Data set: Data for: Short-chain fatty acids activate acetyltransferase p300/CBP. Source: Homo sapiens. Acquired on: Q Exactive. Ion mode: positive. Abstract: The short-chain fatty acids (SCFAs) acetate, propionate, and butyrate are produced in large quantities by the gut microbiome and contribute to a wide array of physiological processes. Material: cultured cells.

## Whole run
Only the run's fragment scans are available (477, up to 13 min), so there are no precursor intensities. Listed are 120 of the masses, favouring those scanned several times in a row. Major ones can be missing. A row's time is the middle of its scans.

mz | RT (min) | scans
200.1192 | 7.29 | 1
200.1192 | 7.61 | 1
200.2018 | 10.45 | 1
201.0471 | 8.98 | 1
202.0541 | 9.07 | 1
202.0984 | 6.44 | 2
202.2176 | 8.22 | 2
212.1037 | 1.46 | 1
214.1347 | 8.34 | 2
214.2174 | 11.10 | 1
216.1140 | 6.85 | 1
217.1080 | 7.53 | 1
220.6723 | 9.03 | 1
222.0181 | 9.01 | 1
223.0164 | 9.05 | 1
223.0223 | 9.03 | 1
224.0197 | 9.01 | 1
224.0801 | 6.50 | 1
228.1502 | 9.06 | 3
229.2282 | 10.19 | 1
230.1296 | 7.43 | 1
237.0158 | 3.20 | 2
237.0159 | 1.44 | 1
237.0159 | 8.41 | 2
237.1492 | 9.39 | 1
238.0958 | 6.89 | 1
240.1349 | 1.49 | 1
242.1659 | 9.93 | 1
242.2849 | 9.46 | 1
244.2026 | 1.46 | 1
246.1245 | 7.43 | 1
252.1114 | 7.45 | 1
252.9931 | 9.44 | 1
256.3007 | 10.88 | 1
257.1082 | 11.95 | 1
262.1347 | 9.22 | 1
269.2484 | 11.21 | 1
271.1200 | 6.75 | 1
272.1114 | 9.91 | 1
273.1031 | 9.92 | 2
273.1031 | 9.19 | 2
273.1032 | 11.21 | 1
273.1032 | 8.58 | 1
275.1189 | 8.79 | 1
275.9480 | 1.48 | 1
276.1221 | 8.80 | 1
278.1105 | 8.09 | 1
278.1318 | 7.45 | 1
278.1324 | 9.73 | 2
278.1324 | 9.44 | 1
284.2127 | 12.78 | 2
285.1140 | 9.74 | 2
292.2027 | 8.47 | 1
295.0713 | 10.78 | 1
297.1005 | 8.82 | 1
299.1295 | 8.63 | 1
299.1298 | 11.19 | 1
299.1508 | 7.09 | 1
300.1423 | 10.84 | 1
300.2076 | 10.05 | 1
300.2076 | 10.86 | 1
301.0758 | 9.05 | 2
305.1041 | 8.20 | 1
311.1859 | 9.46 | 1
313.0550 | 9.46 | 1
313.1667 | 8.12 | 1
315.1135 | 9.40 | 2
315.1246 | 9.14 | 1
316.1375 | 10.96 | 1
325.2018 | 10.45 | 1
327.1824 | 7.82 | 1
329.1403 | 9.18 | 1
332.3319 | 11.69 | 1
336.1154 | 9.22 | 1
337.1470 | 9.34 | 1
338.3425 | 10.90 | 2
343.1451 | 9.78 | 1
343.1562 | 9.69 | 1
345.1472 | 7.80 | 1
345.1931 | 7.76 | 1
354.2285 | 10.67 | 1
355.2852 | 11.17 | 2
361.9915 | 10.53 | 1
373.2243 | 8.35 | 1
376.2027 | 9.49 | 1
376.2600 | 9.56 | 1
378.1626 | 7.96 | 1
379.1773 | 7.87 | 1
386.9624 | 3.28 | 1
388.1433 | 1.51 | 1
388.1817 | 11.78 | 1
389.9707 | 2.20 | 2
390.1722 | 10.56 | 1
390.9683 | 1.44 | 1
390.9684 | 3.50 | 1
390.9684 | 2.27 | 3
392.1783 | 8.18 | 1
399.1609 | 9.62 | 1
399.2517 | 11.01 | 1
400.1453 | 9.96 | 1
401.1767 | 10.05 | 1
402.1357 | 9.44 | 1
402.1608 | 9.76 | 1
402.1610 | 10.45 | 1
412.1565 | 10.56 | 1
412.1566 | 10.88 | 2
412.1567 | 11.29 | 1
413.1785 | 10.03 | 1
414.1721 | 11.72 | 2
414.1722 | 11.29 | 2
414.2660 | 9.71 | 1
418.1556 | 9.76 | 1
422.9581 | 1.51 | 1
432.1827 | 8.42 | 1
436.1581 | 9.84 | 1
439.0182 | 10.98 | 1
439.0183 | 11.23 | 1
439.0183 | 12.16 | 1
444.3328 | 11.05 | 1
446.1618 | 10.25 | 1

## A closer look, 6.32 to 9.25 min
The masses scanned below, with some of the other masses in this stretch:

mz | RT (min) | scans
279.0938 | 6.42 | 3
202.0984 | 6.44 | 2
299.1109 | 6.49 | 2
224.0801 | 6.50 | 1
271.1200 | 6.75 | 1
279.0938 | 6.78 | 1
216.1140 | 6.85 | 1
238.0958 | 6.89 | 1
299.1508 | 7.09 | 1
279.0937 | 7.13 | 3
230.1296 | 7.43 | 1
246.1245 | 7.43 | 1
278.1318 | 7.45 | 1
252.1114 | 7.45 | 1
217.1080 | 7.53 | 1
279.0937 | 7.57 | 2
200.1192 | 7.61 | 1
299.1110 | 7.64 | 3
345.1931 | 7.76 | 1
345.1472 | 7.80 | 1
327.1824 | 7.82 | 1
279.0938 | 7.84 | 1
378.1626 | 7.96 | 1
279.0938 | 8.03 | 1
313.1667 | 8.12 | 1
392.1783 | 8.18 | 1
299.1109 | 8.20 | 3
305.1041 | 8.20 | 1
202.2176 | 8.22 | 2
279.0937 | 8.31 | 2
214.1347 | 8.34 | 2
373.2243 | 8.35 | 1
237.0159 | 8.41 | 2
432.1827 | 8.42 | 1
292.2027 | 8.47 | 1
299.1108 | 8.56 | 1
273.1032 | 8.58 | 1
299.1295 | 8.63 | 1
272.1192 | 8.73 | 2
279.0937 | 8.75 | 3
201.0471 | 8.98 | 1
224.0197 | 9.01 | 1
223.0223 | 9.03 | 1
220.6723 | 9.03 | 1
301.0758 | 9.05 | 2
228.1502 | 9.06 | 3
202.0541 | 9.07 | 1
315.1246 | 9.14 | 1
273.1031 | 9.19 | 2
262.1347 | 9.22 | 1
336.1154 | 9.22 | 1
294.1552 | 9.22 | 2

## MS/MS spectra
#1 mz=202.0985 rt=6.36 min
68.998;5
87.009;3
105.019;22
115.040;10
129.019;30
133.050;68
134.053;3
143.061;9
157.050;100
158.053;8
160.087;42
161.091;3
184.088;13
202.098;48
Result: Neutral losses: H2O to 184.088, C2H2O to 160.087. Low-mass fragments fit 160.087 C9H10N3+, 143.061 C9H7N2+.

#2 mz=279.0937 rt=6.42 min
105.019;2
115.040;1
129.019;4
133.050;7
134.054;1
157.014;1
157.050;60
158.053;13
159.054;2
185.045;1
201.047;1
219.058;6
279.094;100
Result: Best ion formula, uncertain: C18H16OP+.

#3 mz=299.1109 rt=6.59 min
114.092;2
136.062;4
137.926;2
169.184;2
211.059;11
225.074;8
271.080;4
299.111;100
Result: Likely Triethyl citrate, CCOC(=O)CC(O)(CC(=O)OCC)C(=O)OCC (C12H20O7, [M+Na]+). (p = 0.86).
Assigned peaks: 211.059 C8H12NaO5+ (C4H8O2 lost); 225.074 C9H14NaO5+ (C3H6O2 lost); 271.080 C10H16NaO7+ (C2H4 lost); 299.111 C12H20NaO7+ precursor
Ranked candidates for C12H20O7 [M+Na]+: Triethyl citrate, CCOC(=O)CC(O)(CC(=O)OCC)C(=O)OCC 86%; other 14%

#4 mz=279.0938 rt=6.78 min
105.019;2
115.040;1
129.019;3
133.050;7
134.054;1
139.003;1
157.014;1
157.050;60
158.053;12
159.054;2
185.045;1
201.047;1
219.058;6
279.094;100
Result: Best ion formula, uncertain: C18H16OP+.

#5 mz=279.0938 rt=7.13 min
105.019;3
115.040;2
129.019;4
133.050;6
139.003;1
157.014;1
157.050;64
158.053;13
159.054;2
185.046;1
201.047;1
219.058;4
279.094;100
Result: Best ion formula, uncertain: C18H16OP+.

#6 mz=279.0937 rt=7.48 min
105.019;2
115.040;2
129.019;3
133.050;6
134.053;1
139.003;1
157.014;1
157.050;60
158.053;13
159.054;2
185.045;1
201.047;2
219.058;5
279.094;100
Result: Best ion formula, uncertain: C18H16OP+.

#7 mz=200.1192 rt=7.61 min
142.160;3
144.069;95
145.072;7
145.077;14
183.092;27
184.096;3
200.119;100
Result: Tentatively N-(propan-2-ylideneamino)quinolin-2-amine, CC(C)=NNc1ccc2ccccc2n1 (C12H13N3, [M+H]+). (p = 0.61).
Assigned peaks: 144.069 C9H8N2+•; 145.077 C9H9N2+ (C3H5N lost); 183.092 C12H11N2+ (NH3 lost); 200.119 C12H14N3+ precursor
Ranked candidates for C12H13N3 [M+H]+: N-(propan-2-ylideneamino)quinolin-2-amine, CC(C)=NNc1ccc2ccccc2n1 61%; N-(propan-2-ylideneamino)quinolin-8-amine, CC(C)=NNc1cccc2cccnc12 11%; other 28%

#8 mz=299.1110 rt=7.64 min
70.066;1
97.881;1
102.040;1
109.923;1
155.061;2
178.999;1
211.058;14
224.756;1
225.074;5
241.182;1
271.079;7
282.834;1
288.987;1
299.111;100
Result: Likely Triethyl citrate, CCOC(=O)CC(O)(CC(=O)OCC)C(=O)OCC (C12H20O7, [M+Na]+). This scan alone may not settle the call. (p = 0.74).
Assigned peaks: 211.058 C8H12NaO5+ (C4H8O2 lost); 225.074 C9H14NaO5+ (C3H6O2 lost); 271.079 C10H16NaO7+ (C2H4 lost); 299.111 C12H20NaO7+ precursor
Ranked candidates for C12H20O7 [M+Na]+: Triethyl citrate, CCOC(=O)CC(O)(CC(=O)OCC)C(=O)OCC 74%; other 26%

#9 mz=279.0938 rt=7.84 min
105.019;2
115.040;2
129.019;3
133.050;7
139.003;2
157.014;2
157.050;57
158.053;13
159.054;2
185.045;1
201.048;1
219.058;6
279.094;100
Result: Best ion formula, uncertain: C18H16OP+.

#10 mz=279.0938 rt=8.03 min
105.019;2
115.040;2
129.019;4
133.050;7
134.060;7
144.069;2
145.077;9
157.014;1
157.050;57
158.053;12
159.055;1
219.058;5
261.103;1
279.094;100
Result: Best ion formula, uncertain: C18H16OP+.

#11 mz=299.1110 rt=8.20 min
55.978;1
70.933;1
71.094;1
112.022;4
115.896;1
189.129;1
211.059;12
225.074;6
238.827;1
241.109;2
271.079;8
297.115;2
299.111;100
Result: Likely Triethyl citrate, CCOC(=O)CC(O)(CC(=O)OCC)C(=O)OCC (C12H20O7, [M+Na]+). (p = 0.88). Likely class: Carboxylic acids and derivatives.
Assigned peaks: 211.059 C8H12NaO5+ (C4H8O2 lost); 225.074 C9H14NaO5+ (C3H6O2 lost); 241.109 C12H17O5+; 271.079 C10H16NaO7+ (C2H4 lost); 299.111 C12H20NaO7+ precursor
Ranked candidates for C12H20O7 [M+Na]+: Triethyl citrate, CCOC(=O)CC(O)(CC(=O)OCC)C(=O)OCC 88%; other 12%

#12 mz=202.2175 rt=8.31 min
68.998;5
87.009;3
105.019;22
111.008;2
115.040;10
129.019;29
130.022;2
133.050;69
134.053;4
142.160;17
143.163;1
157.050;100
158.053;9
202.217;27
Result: Best ion formula, uncertain: C12H28NO+. This scan alone may not settle the call. Some main peaks are unassigned, so the spectrum may be mixed.

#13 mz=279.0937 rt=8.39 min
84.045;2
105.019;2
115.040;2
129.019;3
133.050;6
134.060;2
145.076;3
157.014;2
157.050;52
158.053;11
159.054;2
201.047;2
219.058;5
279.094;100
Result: Best ion formula, uncertain: C18H16OP+.

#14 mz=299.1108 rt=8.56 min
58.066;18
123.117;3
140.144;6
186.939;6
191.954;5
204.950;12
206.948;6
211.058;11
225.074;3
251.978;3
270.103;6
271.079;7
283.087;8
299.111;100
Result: The ion is C12H20NaO7+.

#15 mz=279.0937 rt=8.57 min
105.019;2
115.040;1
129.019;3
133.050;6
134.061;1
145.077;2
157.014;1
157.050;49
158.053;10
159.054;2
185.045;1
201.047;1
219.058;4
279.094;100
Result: Best ion formula, uncertain: C18H16OP+.

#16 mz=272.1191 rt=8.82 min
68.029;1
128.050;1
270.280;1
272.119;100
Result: The ion is C18H14N3+. This scan alone may not settle the call.

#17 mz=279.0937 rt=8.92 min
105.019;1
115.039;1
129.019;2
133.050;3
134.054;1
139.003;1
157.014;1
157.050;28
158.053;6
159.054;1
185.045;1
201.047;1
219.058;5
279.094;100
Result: Best ion formula, uncertain: C18H16OP+.

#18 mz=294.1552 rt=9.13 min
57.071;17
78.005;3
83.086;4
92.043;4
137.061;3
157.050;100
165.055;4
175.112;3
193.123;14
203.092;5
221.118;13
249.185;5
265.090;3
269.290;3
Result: Tentatively Triethyl citrate, CCOC(=O)CC(O)(CC(=O)OCC)C(=O)OCC (C12H20O7, [M+NH4]+). (p = 0.63).
Assigned peaks: 57.071 C4H9+; 83.086 C6H11+; 157.050 C7H9O4+; 165.055 C9H9O3+; 203.092 C9H15O5+ (C3H9NO2 lost)
Ranked candidates for C12H20O7 [M+NH4]+: Triethyl citrate, CCOC(=O)CC(O)(CC(=O)OCC)C(=O)OCC 63%; other 37%

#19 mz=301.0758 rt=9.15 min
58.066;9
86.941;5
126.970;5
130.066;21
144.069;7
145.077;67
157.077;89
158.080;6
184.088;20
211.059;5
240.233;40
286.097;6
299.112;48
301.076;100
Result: Best ion formula, uncertain: C18H15NaOP+. Another ion of the same compound would help confirm this.

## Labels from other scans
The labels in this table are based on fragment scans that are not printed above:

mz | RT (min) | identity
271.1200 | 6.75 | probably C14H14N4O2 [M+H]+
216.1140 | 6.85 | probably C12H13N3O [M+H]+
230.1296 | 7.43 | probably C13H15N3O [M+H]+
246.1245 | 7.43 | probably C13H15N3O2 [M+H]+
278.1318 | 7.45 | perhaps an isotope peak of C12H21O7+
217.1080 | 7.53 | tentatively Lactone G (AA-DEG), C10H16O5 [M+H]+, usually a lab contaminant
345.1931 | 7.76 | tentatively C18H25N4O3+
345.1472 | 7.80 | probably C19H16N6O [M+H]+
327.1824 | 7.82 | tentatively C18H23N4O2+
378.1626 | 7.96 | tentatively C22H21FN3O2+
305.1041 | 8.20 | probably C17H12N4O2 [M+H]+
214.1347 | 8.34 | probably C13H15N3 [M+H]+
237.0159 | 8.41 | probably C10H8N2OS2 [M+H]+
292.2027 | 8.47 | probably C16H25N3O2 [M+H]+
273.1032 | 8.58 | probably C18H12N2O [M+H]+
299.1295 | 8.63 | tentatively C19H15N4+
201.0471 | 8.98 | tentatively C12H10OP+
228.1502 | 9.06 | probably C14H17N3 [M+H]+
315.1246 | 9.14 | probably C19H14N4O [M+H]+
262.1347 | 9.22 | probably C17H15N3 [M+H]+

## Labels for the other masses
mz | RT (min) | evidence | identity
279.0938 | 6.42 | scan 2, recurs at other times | tentatively C18H16OP+ (perhaps background, or a peak's tail)
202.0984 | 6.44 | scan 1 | no label
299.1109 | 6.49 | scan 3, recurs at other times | likely Triethyl citrate, C12H20O7 [M+Na]+, usually a lab contaminant (perhaps background, or a peak's tail)
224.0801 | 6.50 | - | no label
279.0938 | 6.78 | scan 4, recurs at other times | tentatively C18H16OP+ (perhaps background, or a peak's tail)
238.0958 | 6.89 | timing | probably [M+Na]+ of the molecule that gives 216.1140 (C12H13N3O)
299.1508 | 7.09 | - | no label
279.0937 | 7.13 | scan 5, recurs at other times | tentatively C18H16OP+ (perhaps background, or a peak's tail)
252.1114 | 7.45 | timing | probably [M+Na]+ of the molecule that gives 230.1296 (C13H15N3O)
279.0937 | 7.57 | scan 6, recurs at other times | tentatively C18H16OP+ (perhaps background, or a peak's tail)
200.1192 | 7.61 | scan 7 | tentatively N-(propan-2-ylideneamino)quinolin-2-amine, C12H13N3 [M+H]+
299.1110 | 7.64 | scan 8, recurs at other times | likely Triethyl citrate, C12H20O7 [M+Na]+, usually a lab contaminant (perhaps background, or a peak's tail)
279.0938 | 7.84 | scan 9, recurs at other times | tentatively C18H16OP+ (perhaps background, or a peak's tail)
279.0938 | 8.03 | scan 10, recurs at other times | tentatively C18H16OP+ (perhaps background, or a peak's tail)
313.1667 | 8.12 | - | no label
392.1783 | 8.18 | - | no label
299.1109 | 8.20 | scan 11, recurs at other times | likely Triethyl citrate, C12H20O7 [M+Na]+, usually a lab contaminant (perhaps background, or a peak's tail)
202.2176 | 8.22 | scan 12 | tentatively C12H28NO+ (the spectrum may be mixed)
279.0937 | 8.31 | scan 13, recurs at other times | tentatively C18H16OP+ (perhaps background, or a peak's tail)
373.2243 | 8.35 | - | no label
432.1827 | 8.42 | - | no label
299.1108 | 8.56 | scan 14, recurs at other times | probably C12H20NaO7+ (perhaps background, or a peak's tail)
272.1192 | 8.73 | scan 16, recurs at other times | probably C18H14N3+ (perhaps background, or a peak's tail)
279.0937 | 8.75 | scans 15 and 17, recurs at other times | tentatively C18H16OP+ (perhaps background, or a peak's tail)
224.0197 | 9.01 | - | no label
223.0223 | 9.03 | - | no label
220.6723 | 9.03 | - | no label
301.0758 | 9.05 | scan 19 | tentatively C18H15NaOP+
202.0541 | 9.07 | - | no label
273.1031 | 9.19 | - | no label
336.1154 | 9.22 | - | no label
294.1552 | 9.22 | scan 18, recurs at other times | tentatively Triethyl citrate, C12H20O7 [M+NH4]+, usually a lab contaminant (perhaps background, or a peak's tail)

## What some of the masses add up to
- At 6.85 min, 2 masses probably come from one molecule, C12H13N3O: 216.1140 [M+H]+ and 238.0958 [M+Na]+.
- At 7.43 min, 2 masses probably come from one molecule, C13H15N3O: 230.1296 [M+H]+ and 252.1114 [M+Na]+.